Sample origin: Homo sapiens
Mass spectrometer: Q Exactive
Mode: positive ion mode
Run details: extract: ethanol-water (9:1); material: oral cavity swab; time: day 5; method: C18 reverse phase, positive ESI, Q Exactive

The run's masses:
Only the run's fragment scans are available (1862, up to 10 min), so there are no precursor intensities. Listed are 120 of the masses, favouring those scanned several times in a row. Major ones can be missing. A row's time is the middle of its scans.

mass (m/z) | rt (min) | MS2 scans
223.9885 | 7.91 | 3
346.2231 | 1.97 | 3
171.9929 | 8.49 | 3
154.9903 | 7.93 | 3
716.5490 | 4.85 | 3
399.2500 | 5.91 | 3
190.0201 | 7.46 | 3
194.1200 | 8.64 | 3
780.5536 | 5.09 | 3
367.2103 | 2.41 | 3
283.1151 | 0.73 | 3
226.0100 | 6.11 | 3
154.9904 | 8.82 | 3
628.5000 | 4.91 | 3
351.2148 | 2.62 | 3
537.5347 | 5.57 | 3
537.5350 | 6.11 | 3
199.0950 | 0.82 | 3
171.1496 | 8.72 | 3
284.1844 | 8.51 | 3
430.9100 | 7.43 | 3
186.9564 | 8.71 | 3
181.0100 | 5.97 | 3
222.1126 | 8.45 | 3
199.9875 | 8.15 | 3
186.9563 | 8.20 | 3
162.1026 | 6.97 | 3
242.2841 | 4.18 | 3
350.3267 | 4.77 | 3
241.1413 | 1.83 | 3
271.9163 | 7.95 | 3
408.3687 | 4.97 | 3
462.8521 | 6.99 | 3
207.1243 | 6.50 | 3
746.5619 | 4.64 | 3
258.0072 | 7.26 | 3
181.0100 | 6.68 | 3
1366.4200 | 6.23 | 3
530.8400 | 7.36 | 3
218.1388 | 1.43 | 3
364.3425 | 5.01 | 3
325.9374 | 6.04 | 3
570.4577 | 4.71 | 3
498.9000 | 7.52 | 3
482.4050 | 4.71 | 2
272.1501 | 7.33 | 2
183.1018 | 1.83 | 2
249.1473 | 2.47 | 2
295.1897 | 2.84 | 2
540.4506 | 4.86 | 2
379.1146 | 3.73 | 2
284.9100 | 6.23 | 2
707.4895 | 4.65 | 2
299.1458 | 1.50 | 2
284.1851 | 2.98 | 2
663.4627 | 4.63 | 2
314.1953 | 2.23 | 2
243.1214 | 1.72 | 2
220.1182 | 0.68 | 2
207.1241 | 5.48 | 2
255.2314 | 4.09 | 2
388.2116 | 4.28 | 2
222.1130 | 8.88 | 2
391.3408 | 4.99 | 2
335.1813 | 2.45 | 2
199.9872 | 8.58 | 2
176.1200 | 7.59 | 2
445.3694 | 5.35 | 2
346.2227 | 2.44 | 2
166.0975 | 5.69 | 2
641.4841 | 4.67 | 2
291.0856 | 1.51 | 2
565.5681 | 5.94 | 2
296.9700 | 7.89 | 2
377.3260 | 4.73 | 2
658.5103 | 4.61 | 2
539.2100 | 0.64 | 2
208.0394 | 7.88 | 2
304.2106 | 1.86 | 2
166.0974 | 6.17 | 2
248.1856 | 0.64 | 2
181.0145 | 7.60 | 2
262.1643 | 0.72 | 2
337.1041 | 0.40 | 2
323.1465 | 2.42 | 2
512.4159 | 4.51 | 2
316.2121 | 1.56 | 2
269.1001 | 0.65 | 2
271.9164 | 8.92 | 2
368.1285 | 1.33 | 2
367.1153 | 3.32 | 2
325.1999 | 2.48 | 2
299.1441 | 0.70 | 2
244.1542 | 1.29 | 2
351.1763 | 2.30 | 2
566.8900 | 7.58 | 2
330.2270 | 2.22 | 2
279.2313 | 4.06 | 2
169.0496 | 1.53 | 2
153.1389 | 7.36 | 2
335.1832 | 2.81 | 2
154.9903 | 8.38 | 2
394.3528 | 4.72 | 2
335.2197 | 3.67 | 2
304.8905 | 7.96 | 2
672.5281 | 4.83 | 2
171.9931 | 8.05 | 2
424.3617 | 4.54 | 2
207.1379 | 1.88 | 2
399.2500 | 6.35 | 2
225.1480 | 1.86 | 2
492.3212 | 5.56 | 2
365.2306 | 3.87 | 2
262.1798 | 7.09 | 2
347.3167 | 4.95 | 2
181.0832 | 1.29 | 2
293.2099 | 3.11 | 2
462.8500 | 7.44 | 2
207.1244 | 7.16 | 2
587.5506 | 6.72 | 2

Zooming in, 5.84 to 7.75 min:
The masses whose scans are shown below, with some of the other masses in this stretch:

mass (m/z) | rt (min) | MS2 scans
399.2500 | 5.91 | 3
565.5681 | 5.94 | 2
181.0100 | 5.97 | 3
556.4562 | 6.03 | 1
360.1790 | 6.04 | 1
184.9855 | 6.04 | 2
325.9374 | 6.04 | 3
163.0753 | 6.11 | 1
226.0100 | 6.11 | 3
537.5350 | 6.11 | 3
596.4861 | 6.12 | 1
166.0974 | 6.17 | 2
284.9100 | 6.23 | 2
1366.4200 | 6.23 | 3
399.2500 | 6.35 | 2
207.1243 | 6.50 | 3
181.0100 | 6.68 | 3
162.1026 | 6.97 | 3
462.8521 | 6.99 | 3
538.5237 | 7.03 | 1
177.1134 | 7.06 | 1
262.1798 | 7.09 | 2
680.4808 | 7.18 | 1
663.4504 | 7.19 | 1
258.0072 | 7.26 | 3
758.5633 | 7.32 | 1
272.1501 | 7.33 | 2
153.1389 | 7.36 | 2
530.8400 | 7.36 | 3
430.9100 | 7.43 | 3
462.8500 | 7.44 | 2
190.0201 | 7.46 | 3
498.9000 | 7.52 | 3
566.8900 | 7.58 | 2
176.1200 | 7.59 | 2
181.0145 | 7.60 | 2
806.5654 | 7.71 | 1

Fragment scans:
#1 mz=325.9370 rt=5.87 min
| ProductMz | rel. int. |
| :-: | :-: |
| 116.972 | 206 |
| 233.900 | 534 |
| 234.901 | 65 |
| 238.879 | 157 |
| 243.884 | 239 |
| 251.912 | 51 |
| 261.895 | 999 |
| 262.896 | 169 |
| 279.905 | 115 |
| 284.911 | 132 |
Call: Reads as inorganic or metal-containing ion.

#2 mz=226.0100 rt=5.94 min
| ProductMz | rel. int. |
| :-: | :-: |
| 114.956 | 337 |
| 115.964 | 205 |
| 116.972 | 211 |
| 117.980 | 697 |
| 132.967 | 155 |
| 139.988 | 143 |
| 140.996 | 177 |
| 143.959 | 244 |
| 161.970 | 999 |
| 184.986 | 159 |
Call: Reads as inorganic or metal-containing ion.

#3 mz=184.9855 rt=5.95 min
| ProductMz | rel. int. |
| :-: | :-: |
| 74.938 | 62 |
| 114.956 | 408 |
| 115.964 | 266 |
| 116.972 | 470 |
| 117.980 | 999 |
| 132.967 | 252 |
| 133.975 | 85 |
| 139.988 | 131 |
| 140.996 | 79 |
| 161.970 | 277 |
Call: Reads as inorganic or metal-containing ion.

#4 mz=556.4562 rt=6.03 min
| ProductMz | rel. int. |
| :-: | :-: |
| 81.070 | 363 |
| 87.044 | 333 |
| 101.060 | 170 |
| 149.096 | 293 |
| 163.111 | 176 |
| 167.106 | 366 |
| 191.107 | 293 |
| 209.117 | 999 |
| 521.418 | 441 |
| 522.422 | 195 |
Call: C32H62NO6+; most likely C32H58O6 as [M+NH4]+. No structure assigned.
Peaks: 521.418: C32H57O5+ loss of H2O + NH3 | 209.117: C12H17O3+ | 191.107: C12H15O2+ | 167.106: C10H15O2+ | 163.111: C11H15O+ | 149.096: C10H13O+ | 101.060: C5H9O2+ | 87.044: C4H7O2+ | 81.070: C6H9+

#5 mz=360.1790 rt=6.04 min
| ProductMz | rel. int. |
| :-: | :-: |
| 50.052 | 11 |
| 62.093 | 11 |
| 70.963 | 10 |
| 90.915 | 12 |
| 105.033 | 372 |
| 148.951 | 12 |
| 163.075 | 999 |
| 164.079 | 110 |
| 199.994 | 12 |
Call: Tentatively Di(propylene glycol) dibenzoate, CC(COCC(C)OC(=O)c1ccccc1)OC(=O)c1ccccc1 (C20H22O5, [M+NH4]+).
Peaks: 163.075: C10H11O2+ | 105.033: C7H5O+
Ranked candidates for C20H22O5 [M+NH4]+: Di(propylene glycol) dibenzoate, CC(COCC(C)OC(=O)c1ccccc1)OC(=O)c1ccccc1: 63% | 2-(2-benzoyloxypropoxy)propyl benzoate, CC(COC(=O)c1ccccc1)OCC(C)OC(=O)c1ccccc1: 14% | 2-(1-benzoyloxypropan-2-yloxy)propyl benzoate, CC(COC(=O)c1ccccc1)OC(C)COC(=O)c1ccccc1: 6% | 3-(3-benzoyloxypropoxy)propyl benzoate, O=C(OCCCOCCCOC(=O)c1ccccc1)c1ccccc1: 4% | something else: 13%

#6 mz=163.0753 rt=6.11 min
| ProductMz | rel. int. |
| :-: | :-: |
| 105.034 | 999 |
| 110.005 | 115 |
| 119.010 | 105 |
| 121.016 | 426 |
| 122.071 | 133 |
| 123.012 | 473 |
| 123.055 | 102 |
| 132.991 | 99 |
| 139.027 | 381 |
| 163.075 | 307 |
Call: Ion formula C10H11O2+; adduct and structure open.

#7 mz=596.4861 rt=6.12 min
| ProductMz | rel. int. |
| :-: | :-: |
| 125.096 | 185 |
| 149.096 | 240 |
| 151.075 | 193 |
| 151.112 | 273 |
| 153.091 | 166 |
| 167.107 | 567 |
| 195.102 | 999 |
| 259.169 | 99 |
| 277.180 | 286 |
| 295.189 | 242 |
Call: C35H66NO6+; most likely C35H62O6 as [M+NH4]+. No structure assigned. This scan alone may not settle the call.
Peaks: 295.189: C17H27O4+ | 277.180: C17H25O3+ | 259.169: C17H23O2+ | 195.102: C11H15O3+ | 167.107: C10H15O2+ | 153.091: C9H13O2+ | 151.112: C10H15O+ | 151.075: C9H11O2+ | 149.096: C10H13O+ | 125.096: C8H13O+

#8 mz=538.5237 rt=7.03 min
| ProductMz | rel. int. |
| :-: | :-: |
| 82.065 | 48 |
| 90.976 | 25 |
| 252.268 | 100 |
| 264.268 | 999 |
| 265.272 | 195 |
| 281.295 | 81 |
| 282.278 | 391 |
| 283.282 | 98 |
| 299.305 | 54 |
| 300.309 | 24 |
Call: Cer 18:1;O2/16:0, C34H67NO3, [M+H]+ (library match).
Peaks: 282.278: C18H36NO+ | 264.268: C18H34N+ | 252.268: C17H34N+

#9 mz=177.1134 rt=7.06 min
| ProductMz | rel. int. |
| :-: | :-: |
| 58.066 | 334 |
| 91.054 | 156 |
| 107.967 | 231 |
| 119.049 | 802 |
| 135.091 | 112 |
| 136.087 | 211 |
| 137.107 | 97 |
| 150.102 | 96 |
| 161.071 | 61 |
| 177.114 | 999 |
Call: Ion formula C9H13N4+; adduct and structure open.
Peaks: 177.114: C9H13N4+ precursor | 150.102: C8H12N3+ loss of HCN | 137.107: C8H13N2+ loss of CN2 | 136.087: C7H10N3+ loss of C2H3N | 135.091: C8H11N2+ loss of CH2N2 | 91.054: C7H7+ loss of C2H6N4 | 58.066: C3H8N+

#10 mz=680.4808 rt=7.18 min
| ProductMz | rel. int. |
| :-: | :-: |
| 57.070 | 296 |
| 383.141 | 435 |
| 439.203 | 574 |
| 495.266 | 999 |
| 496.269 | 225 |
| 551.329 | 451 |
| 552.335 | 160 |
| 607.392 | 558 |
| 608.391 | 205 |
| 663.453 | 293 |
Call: Ion formula C42H67NO4P+; adduct and structure open.
Peaks: 663.453: C42H64O4P+ loss of NH3 | 608.391: C37H55NO4P+ loss of C5H12 | 607.392: C38H56O4P+ loss of C4H11N | 551.329: C34H48O4P+ | 495.266: C30H40O4P+ | 439.203: C26H32O4P+ | 383.141: C22H24O4P+ | 57.070: C4H9+

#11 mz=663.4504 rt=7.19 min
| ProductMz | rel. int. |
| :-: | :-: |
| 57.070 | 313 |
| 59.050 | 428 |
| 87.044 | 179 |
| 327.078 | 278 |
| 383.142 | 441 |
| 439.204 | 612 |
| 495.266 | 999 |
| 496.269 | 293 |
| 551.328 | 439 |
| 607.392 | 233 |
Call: C42H63O4P, [M+H]+: Tris(2,4-di-tert-butylphenyl)phosphate or an isomer (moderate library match). CC(C)(C)c1ccc(OP(=O)(Oc2ccc(C(C)(C)C)cc2C(C)(C)C)Oc2ccc(C(C)(C)C)cc2C(C)(C)C)c(C(C)(C)C)c1.
Peaks: 607.392: C38H56O4P+ loss of C4H8 | 551.328: C34H48O4P+ | 495.266: C30H40O4P+ | 439.204: C26H32O4P+ | 383.142: C22H24O4P+

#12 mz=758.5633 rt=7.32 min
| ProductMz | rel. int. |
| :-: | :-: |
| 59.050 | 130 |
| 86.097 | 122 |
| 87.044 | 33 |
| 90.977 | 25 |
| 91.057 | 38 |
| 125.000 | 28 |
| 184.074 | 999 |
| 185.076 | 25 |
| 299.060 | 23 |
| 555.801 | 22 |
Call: Lipid PC 34:2 (C42H80NO8P, [M+H]+), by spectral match.
Peaks: 184.074: C5H15NO4P+ | 125.000: C2H6O4P+ | 86.097: C5H12N+

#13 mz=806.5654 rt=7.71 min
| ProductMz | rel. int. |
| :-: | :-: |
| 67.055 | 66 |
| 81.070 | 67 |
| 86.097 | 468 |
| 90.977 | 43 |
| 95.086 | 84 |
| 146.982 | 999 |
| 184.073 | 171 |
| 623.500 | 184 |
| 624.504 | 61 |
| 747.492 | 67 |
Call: C44H82NNaO8P+; most likely C44H82NO8P as [M+Na]+. No structure assigned. Class: Glycerophospholipids.
Peaks: 747.492: C41H73NaO8P+ loss of C3H9N | 146.982: C2H5NaO4P+ | 95.086: C7H11+ | 86.097: C5H12N+ | 81.070: C6H9+ | 67.055: C5H7+

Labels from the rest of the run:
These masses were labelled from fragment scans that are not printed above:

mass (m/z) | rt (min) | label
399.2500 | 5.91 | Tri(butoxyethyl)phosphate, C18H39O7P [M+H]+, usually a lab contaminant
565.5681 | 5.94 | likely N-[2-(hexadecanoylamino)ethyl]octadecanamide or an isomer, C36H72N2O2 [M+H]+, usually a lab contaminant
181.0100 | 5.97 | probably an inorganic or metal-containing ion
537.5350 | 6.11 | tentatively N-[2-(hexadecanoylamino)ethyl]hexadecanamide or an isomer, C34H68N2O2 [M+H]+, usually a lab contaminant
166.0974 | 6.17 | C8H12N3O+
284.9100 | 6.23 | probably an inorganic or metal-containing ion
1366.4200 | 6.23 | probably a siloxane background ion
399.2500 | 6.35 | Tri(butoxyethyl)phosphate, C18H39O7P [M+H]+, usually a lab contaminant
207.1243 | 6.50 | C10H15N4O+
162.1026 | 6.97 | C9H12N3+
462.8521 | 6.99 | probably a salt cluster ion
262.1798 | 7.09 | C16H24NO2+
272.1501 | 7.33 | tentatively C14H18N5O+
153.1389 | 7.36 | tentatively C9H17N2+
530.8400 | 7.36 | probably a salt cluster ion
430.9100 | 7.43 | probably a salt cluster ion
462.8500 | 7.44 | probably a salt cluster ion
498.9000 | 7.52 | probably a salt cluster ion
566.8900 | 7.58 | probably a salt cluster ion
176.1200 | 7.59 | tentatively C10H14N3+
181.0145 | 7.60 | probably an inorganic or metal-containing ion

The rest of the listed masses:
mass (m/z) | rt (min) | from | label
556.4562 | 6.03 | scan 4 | probably C32H58O6 [M+NH4]+
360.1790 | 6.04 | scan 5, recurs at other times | tentatively Di(propylene glycol) dibenzoate, C20H22O5 [M+NH4]+, usually a lab contaminant (perhaps background, or a peak's tail)
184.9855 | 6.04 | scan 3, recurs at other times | probably an inorganic or metal-containing ion (perhaps background, or a peak's tail)
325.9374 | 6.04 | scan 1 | probably an inorganic or metal-containing ion
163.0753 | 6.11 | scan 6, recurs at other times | probably C10H11O2+ (perhaps background, or a peak's tail)
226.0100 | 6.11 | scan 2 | probably an inorganic or metal-containing ion
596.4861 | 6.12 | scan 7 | probably C35H62O6 [M+NH4]+
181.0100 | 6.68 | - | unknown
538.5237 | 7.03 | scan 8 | putatively Cer 18:1;O2/16:0, C34H67NO3 [M+H]+
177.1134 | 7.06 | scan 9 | C9H13N4+
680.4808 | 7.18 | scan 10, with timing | probably [M+NH4]+ of the molecule that gives 663.4504 (tentatively Tris(2,4-di-tert-butylphenyl)phosphate or an isomer), usually a lab contaminant
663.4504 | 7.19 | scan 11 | tentatively Tris(2,4-di-tert-butylphenyl)phosphate or an isomer, C42H63O4P [M+H]+, usually a lab contaminant
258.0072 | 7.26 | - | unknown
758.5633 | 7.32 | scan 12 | putatively PC 34:2, C42H80NO8P [M+H]+
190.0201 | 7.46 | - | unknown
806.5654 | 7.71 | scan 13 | probably C44H82NO8P [M+Na]+

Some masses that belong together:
- At 7.19 min, 2 masses probably come from one molecule, tentatively Tris(2,4-di-tert-butylphenyl)phosphate or an isomer (C42H63O4P), usually a lab contaminant: 663.4504 [M+H]+ and 680.4808 [M+NH4]+.